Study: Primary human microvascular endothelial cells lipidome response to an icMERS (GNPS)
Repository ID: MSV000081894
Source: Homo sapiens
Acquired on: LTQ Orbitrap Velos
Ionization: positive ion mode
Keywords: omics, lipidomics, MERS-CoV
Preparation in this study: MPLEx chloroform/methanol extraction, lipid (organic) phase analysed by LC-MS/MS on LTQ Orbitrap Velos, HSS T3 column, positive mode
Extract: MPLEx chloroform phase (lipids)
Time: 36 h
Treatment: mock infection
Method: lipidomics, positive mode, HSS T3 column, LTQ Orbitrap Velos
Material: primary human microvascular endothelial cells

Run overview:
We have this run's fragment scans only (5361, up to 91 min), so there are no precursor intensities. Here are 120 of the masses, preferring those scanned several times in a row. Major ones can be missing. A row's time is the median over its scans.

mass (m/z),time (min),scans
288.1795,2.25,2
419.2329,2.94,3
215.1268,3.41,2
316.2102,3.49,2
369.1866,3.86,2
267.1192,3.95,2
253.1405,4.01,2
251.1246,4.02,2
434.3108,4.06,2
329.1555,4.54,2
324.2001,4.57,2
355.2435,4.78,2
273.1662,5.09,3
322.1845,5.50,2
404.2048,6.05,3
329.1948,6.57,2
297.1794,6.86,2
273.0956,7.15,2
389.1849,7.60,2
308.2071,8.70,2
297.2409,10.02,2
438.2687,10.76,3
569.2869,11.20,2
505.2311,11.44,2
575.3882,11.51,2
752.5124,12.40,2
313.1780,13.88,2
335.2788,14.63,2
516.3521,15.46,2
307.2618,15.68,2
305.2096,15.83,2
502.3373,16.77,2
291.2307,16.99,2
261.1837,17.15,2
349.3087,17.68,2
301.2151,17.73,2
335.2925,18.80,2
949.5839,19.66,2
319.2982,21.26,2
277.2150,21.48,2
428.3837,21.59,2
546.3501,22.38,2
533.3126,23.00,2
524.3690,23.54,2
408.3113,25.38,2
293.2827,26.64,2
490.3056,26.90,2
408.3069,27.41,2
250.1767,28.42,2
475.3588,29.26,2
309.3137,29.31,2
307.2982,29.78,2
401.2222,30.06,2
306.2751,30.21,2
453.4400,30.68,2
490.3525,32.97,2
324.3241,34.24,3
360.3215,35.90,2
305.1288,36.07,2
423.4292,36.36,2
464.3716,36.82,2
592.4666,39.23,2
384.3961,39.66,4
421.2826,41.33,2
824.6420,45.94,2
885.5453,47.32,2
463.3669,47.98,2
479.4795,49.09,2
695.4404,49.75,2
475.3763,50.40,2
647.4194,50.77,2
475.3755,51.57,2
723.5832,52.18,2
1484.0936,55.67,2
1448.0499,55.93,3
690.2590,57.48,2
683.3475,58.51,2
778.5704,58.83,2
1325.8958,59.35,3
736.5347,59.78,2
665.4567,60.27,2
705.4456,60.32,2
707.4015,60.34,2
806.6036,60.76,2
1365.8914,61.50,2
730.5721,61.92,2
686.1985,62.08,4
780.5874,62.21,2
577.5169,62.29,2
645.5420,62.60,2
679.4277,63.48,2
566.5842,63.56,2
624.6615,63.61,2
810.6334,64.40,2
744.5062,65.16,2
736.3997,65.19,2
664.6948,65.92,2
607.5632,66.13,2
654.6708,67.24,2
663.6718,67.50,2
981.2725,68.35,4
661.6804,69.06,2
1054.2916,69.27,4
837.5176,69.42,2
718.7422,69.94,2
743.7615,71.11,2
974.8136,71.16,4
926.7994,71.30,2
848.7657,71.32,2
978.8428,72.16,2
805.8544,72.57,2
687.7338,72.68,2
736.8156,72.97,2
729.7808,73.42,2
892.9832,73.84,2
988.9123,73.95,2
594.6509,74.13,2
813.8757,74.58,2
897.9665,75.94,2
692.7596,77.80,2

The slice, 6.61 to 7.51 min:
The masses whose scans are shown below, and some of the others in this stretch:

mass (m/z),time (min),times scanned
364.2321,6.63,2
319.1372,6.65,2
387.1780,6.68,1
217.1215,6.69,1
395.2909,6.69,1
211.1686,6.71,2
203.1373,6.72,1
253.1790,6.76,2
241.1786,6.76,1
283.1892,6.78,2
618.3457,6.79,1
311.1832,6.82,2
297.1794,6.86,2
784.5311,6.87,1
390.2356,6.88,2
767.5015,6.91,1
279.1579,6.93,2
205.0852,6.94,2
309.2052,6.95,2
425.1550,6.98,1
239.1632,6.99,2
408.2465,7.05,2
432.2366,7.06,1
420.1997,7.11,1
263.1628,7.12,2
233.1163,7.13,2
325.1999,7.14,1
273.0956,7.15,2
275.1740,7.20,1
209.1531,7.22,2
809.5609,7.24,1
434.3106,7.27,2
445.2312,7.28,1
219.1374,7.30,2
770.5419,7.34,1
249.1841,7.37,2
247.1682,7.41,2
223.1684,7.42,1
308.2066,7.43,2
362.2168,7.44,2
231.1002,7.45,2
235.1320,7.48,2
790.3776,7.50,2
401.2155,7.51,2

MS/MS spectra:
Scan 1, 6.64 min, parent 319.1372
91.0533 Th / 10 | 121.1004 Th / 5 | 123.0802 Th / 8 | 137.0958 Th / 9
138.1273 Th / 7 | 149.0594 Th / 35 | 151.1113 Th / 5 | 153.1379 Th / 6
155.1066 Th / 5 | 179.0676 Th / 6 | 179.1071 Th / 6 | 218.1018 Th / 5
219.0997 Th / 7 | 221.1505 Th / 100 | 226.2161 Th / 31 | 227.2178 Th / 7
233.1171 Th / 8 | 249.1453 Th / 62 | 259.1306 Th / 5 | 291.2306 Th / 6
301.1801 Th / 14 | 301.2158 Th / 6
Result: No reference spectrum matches. Formula: undetermined. Small ions: 153.1379 C9H17N2+, 138.1273 C9H16N+, 137.0958 C9H13O+, 123.0802 C8H11O+, 91.0533 C7H7+.

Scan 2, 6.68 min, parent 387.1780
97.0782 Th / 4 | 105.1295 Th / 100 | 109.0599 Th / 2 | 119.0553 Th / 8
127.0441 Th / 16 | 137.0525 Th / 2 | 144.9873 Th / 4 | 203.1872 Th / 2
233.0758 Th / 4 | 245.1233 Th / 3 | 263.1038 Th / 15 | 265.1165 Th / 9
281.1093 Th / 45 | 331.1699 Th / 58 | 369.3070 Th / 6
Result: Best ion formula, uncertain: C22H27O6+. This scan alone may not settle the call. Much of the strong signal is not assigned to this ion.

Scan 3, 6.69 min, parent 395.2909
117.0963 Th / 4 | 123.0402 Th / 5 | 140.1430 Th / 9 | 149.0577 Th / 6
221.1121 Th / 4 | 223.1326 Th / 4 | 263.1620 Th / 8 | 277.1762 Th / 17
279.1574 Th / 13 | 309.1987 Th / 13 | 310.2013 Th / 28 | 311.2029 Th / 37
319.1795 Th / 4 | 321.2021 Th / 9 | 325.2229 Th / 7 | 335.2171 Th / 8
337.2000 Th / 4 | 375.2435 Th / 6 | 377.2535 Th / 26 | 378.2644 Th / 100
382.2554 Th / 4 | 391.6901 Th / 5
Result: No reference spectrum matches. Formula: undetermined. Losses from the precursor: NH3 to 378.2644. Small ions: 140.1430 C9H18N+.

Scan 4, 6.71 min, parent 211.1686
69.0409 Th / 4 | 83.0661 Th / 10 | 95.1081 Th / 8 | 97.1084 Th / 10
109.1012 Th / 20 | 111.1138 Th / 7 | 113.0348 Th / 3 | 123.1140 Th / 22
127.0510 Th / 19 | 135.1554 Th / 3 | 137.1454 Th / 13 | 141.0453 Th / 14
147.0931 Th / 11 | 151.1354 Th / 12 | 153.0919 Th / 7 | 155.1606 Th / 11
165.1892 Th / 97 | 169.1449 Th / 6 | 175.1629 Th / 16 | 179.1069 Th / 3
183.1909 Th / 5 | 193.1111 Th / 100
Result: Composition C13H23O2+; not identified further. This scan alone may not settle the call. Much of the strong signal is not assigned to this ion.

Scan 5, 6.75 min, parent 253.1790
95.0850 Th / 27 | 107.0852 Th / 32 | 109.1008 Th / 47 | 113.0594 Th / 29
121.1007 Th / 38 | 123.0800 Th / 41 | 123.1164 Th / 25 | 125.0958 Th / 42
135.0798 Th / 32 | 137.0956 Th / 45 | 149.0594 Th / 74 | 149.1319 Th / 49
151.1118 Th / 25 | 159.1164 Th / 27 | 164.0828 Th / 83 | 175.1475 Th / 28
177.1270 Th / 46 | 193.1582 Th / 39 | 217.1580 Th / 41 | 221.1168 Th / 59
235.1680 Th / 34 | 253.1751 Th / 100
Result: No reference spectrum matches. Formula: undetermined. Losses from the precursor: H2O to 235.1680, 2 H2O to 217.1580, C2H4O2 to 193.1582. Small ions: 151.1118 C10H15O+, 149.1319 C11H17+, 137.0956 C9H13O+, 125.0958 C8H13O+, 123.1164 C9H15+, 123.0800 C8H11O+, 121.1007 C9H13+, 113.0594 C6H9O2+, 109.1008 C8H13+, 107.0852 C8H11+, 95.0850 C7H11+.

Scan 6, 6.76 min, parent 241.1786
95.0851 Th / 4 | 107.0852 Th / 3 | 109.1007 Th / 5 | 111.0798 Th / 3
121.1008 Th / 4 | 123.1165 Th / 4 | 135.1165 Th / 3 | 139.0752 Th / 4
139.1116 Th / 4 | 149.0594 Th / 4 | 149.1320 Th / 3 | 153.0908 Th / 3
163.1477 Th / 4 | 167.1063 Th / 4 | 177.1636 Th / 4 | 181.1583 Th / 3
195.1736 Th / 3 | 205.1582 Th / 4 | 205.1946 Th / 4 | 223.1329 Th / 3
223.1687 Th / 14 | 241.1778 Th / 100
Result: Composition C14H25O3+; not identified further.
Assigned peaks: 241.1778: C14H25O3+ precursor; 223.1687: C14H23O2+ (H2O lost); 205.1582: C14H21O+ (2 H2O lost); 195.1736: C13H23O+ (CH2O2 lost); 181.1583: C12H21O+ (C2H4O2 lost); 177.1636: C13H21+ (CH2O2 + H2O lost); 167.1063: C10H15O2+ (C4H10O lost); 163.1477: C12H19+ (C2H6O3 lost); 153.0908: C9H13O2+ (C5H12O lost); 149.1320: C11H17+ (C3H8O3 lost); 139.1116: C9H15O+; 139.0752: C8H11O2+; 135.1165: C10H15+; 123.1165: C9H15+; 121.1008: C9H13+; 111.0798: C7H11O+; 109.1007: C8H13+; 107.0852: C8H11+; 95.0851: C7H11+

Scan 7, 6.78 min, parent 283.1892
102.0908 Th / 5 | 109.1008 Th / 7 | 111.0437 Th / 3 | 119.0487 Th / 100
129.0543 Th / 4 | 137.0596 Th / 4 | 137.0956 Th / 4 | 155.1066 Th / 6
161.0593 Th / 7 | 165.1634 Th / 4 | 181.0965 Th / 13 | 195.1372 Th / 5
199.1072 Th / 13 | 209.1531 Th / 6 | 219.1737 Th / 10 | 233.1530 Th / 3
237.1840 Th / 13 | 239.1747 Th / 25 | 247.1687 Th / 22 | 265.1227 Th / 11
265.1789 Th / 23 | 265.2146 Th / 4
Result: Best ion formula, uncertain: C16H27O4+.
Assigned peaks: 265.1789: C16H25O3+ (H2O lost); 247.1687: C16H23O2+ (2 H2O lost); 237.1840: C15H25O2+ (CH2O2 lost); 219.1737: C15H23O+ (CH2O2 + H2O lost); 209.1531: C13H21O2+ (C3H6O2 lost); 195.1372: C12H19O2+ (C4H8O2 lost); 155.1066: C9H15O2+; 137.0596: C8H9O2+; 119.0487: C8H7O+; 109.1008: C8H13+

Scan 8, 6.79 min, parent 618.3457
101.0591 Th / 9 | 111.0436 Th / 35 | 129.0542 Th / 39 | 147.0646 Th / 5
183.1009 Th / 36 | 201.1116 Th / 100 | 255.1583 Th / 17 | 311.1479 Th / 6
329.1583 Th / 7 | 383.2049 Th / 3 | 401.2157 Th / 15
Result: [M+NH4]+ of C30H48O12, probably (AA-BD)3 cyclic, O=C1CCCCC(=O)OCCCCOC(=O)CCCCC(=O)OCCCCOC(=O)CCCCC(=O)OCCCCO1. Class: Carboxylic acids and derivatives.
Assigned peaks: 401.2157: C20H33O8+; 329.1583: C16H25O7+; 311.1479: C16H23O6+; 255.1583: C14H23O4+; 201.1116: C10H17O4+; 183.1009: C10H15O3+; 147.0646: C6H11O4+; 129.0542: C6H9O3+; 111.0436: C6H7O2+; 101.0591: C5H9O2+
Possible structures for C30H48O12 [M+NH4]+ (probability): 0.82 (AA-BD)3 cyclic, O=C1CCCCC(=O)OCCCCOC(=O)CCCCC(=O)OCCCCOC(=O)CCCCC(=O)OCCCCO1; 0.18 not listed

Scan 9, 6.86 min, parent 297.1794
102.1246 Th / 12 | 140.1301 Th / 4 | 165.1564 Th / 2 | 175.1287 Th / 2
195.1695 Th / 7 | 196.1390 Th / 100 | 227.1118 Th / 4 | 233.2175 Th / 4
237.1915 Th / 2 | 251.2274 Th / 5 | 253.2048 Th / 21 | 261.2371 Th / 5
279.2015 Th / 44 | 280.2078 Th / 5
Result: Best ion formula, uncertain: C15H25N2O4+. This scan alone may not settle the call. Much of the strong signal is not assigned to this ion.

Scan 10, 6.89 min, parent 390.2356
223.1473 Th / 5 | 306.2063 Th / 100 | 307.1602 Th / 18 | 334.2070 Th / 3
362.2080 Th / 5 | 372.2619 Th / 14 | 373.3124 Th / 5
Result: C21H32N3O4+; most likely C21H31N3O4 as [M+H]+. No structure assigned. This scan alone may not settle the call.
Assigned peaks: 306.2063: C18H28NO3+ (C3H4N2O lost); 223.1473: C17H19+

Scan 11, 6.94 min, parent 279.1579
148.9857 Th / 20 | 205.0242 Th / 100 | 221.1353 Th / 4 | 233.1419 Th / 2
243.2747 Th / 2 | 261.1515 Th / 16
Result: Composition C16H23O4+; not identified further. This scan alone may not settle the call. Much of the strong signal is not assigned to this ion.

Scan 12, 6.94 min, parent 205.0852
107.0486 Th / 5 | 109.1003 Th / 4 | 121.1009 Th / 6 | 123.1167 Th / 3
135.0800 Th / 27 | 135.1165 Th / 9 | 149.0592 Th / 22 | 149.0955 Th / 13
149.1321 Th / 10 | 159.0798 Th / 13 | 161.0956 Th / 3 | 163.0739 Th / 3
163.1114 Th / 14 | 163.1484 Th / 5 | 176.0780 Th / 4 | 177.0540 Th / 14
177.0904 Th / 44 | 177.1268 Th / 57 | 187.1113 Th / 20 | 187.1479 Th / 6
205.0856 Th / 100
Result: Best ion formula, uncertain: C12H13O3+.
Assigned peaks: 205.0856: C12H13O3+ precursor; 177.0904: C11H13O2+ (CO lost); 177.0540: C10H9O3+ (C2H4 lost); 163.0739: C10H11O2+ (C2H2O lost); 161.0956: C11H13O+ (CO2 lost); 159.0798: C11H11O+ (CH2O2 lost); 149.0955: C10H13O+ (C2O2 lost); 149.0592: C9H9O2+ (C3H4O lost); 135.0800: C9H11O+ (C3H2O2 lost); 121.1009: C9H13+ (C3O3 lost); 107.0486: C7H7O+ (C5H6O2 lost)

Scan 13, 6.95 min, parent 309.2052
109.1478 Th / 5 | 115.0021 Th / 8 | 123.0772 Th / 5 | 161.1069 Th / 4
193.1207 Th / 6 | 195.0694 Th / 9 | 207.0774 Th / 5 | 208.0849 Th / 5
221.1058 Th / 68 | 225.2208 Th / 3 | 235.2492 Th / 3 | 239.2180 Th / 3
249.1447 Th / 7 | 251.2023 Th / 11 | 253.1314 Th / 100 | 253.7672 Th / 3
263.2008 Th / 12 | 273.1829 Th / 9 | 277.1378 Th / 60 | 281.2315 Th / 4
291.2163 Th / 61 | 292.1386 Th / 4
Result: Composition C18H29O4+; not identified further. This scan alone may not settle the call. Much of the strong signal is not assigned to this ion.

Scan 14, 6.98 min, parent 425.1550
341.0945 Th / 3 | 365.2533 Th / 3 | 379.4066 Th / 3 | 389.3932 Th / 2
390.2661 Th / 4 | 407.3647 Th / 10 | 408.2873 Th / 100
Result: Best ion formula, uncertain: C22H26NaO7+. This ion alone may not settle the call. Much of the strong signal is not assigned to this ion.

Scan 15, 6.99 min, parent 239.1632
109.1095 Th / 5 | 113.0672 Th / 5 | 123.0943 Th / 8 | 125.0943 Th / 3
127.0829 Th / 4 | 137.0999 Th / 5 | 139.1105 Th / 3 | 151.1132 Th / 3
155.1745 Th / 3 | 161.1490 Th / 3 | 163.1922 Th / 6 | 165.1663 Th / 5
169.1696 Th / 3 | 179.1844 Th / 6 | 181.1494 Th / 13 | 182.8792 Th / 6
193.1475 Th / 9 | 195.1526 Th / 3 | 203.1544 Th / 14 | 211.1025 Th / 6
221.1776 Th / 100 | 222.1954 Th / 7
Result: Composition C14H23O3+; not identified further. This scan alone may not settle the call. Much of the strong signal is not assigned to this ion.

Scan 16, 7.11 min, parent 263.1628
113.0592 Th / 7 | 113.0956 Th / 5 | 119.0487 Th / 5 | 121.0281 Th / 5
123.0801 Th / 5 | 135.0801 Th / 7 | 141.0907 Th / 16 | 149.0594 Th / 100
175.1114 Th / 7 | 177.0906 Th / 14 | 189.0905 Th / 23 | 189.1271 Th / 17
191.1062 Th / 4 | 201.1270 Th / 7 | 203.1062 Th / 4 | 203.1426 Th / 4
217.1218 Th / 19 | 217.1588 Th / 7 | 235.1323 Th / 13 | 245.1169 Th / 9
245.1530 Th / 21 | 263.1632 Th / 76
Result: C16H23O3+; most likely C16H22O3 as [M+H]+. No structure assigned.
Assigned peaks: 263.1632: C16H23O3+ precursor; 245.1530: C16H21O2+ (H2O lost); 235.1323: C14H19O3+ (C2H4 lost); 217.1588: C15H21O+ (CH2O2 lost); 217.1218: C14H17O2+ (C2H6O lost); 203.1062: C13H15O2+ (C3H8O lost); 201.1270: C14H17O+ (C2H6O2 lost); 191.1062: C12H15O2+ (C4H8O lost); 189.1271: C13H17O+ (C3H6O2 lost); 189.0905: C12H13O2+ (C4H10O lost); 177.0906: C11H13O2+ (C5H10O lost); 175.1114: C12H15O+ (C4H8O2 lost); 149.0594: C9H9O2+; 141.0907: C8H13O2+; 135.0801: C9H11O+; 123.0801: C8H11O+; 121.0281: C7H5O2+; 119.0487: C8H7O+; 113.0956: C7H13O+; 113.0592: C6H9O2+

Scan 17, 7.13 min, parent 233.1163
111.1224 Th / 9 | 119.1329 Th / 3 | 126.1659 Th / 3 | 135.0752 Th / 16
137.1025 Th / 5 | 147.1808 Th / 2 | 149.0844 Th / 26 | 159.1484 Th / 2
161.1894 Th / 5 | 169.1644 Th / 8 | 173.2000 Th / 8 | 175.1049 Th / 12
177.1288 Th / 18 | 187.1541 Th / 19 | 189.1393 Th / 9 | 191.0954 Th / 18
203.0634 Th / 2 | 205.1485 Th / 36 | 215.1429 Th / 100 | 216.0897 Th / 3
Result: Composition C14H17O3+; not identified further. This scan alone may not settle the call. Much of the strong signal is not assigned to this ion.

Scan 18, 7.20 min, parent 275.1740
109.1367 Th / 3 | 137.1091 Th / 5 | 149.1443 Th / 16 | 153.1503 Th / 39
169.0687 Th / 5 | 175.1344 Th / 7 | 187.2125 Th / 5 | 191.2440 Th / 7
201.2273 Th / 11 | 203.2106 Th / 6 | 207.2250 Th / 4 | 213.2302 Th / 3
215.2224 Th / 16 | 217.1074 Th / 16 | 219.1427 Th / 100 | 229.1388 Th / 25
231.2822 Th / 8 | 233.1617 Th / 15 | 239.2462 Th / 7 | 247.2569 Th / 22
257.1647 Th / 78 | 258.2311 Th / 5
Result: Best ion formula, uncertain: C16H23N2O2+. This scan alone may not settle the call.

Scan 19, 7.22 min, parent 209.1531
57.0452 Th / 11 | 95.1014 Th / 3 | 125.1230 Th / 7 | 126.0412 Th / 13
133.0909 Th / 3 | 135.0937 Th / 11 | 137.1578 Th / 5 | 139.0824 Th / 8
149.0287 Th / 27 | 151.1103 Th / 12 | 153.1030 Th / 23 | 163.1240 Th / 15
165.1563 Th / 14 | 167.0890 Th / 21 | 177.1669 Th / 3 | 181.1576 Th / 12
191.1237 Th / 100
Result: Composition C13H21O2+; not identified further. This scan alone may not settle the call. Much of the strong signal is not assigned to this ion.

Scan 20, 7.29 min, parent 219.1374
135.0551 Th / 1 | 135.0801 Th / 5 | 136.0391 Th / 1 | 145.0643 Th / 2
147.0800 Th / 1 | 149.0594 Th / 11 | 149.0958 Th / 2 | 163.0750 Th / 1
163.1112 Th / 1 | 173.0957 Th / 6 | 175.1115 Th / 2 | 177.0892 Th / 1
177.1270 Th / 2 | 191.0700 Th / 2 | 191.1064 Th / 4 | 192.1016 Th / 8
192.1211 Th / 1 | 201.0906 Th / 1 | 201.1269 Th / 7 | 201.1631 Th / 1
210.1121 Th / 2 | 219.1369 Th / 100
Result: C14H19O2+; most likely C14H18O2 as [M+H]+. No structure assigned.
Assigned peaks: 219.1369: C14H19O2+ precursor; 201.1269: C14H17O+ (H2O lost); 191.1064: C12H15O2+ (C2H4 lost); 177.1270: C12H17O+ (C2H2O lost); 175.1115: C12H15O+ (C2H4O lost); 173.0957: C12H13O+ (C2H6O lost); 163.1112: C11H15O+ (C3H4O lost); 163.0750: C10H11O2+ (C4H8 lost); 149.0958: C10H13O+ (C4H6O lost); 149.0594: C9H9O2+ (C5H10 lost); 147.0800: C10H11O+ (C4H8O lost); 145.0643: C10H9O+ (C4H10O lost); 135.0801: C9H11O+ (C5H8O lost)

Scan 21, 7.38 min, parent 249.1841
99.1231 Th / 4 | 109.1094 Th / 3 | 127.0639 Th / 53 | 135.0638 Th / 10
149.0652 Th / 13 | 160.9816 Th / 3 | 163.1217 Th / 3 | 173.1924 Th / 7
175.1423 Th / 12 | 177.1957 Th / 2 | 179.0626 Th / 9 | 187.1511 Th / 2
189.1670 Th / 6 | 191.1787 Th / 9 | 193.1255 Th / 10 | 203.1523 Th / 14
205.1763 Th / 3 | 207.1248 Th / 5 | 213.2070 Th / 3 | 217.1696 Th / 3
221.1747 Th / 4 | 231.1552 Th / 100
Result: Composition C16H25O2+; not identified further. This scan alone may not settle the call. Much of the strong signal is not assigned to this ion.

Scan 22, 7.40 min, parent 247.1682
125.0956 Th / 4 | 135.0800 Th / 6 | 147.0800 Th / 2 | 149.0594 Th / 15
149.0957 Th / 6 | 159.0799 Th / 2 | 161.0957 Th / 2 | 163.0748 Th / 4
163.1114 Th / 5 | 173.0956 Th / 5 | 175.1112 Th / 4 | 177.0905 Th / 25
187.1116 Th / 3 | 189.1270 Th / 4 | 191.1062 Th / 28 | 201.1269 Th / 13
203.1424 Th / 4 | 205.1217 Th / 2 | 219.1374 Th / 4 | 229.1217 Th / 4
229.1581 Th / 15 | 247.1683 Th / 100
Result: Composition C16H23O2+; not identified further.
Assigned peaks: 247.1683: C16H23O2+ precursor; 229.1581: C16H21O+ (H2O lost); 219.1374: C14H19O2+ (C2H4 lost); 205.1217: C13H17O2+ (C3H6 lost); 203.1424: C14H19O+ (C2H4O lost); 201.1269: C14H17O+ (C2H6O lost); 191.1062: C12H15O2+ (C4H8 lost); 189.1270: C13H17O+ (C3H6O lost); 187.1116: C13H15O+ (C3H8O lost); 177.0905: C11H13O2+ (C5H10 lost); 175.1112: C12H15O+ (C4H8O lost); 173.0956: C12H13O+ (C4H10O lost); 163.1114: C11H15O+ (C5H8O lost); 163.0748: C10H11O2+ (C6H12 lost); 161.0957: C11H13O+ (C5H10O lost); 159.0799: C11H11O+ (C5H12O lost); 149.0957: C10H13O+ (C6H10O lost); 149.0594: C9H9O2+ (C7H14 lost); 147.0800: C10H11O+; 135.0800: C9H11O+; 125.0956: C8H13O+

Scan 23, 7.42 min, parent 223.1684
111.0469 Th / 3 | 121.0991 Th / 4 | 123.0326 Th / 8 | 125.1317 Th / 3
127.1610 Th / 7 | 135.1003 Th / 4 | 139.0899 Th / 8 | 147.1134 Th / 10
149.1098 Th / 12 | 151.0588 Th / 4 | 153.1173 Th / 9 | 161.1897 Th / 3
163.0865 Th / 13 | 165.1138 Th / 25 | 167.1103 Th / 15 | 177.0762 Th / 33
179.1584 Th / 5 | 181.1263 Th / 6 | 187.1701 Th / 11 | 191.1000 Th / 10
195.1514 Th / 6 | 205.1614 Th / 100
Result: Best ion formula, uncertain: C14H23O2+.

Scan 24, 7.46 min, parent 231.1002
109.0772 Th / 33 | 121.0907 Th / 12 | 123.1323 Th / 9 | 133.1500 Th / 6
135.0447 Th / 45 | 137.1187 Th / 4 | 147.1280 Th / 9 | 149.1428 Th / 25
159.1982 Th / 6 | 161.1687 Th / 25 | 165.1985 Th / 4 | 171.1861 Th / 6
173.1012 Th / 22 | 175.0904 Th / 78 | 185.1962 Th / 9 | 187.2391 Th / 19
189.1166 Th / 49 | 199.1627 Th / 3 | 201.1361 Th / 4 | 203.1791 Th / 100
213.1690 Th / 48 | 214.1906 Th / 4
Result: Composition C14H15O3+; not identified further. This scan alone may not settle the call. Much of the strong signal is not assigned to this ion.

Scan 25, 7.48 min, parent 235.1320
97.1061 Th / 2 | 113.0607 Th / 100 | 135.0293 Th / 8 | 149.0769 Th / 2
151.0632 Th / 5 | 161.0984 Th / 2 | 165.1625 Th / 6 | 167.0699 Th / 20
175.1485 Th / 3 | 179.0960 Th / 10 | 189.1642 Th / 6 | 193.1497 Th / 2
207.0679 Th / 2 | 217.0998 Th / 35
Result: Composition C14H19O3+; not identified further. This scan alone may not settle the call.

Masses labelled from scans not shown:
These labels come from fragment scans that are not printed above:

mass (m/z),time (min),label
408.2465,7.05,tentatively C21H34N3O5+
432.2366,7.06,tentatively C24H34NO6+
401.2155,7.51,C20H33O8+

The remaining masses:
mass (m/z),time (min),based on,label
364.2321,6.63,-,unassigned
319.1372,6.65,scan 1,unassigned
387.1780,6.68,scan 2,tentatively C22H27O6+ (the spectrum may be mixed)
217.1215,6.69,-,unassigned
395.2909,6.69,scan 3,unassigned
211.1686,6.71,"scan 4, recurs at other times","probably C13H23O2+ (the spectrum may be mixed) (perhaps background, or a peak's tail)"
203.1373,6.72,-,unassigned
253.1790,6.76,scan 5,unassigned
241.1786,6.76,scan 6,C14H25O3+
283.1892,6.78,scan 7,tentatively C16H27O4+
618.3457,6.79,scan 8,"likely (AA-BD)3 cyclic, C30H48O12 [M+NH4]+, usually a lab contaminant"
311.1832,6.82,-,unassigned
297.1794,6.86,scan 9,tentatively C15H25N2O4+ (the spectrum may be mixed)
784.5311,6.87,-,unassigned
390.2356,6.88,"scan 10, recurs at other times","probably C21H31N3O4 [M+H]+ (perhaps background, or a peak's tail)"
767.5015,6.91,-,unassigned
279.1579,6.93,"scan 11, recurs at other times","probably C16H23O4+ (the spectrum may be mixed) (perhaps background, or a peak's tail)"
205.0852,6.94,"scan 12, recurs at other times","tentatively C12H13O3+ (perhaps background, or a peak's tail)"
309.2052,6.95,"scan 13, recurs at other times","probably C18H29O4+ (the spectrum may be mixed) (perhaps background, or a peak's tail)"
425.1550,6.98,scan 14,tentatively C22H26NaO7+ (the spectrum may be mixed)
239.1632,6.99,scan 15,probably C14H23O3+ (the spectrum may be mixed)
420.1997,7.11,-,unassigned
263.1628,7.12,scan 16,probably C16H22O3 [M+H]+
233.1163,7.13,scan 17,probably C14H17O3+ (the spectrum may be mixed)
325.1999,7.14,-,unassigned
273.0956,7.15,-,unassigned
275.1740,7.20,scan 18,tentatively C16H23N2O2+
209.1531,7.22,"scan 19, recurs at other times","probably C13H21O2+ (the spectrum may be mixed) (perhaps background, or a peak's tail)"
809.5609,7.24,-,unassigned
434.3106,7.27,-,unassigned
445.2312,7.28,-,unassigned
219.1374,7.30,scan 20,probably C14H18O2 [M+H]+
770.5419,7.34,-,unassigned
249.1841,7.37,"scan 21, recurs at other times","probably C16H25O2+ (the spectrum may be mixed) (perhaps background, or a peak's tail)"
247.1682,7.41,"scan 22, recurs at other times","C16H23O2+ (perhaps background, or a peak's tail)"
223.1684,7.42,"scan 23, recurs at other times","tentatively C14H23O2+ (perhaps background, or a peak's tail)"
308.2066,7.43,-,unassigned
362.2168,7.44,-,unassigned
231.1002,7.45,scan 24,probably C14H15O3+ (the spectrum may be mixed)
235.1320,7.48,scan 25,probably C14H19O3+
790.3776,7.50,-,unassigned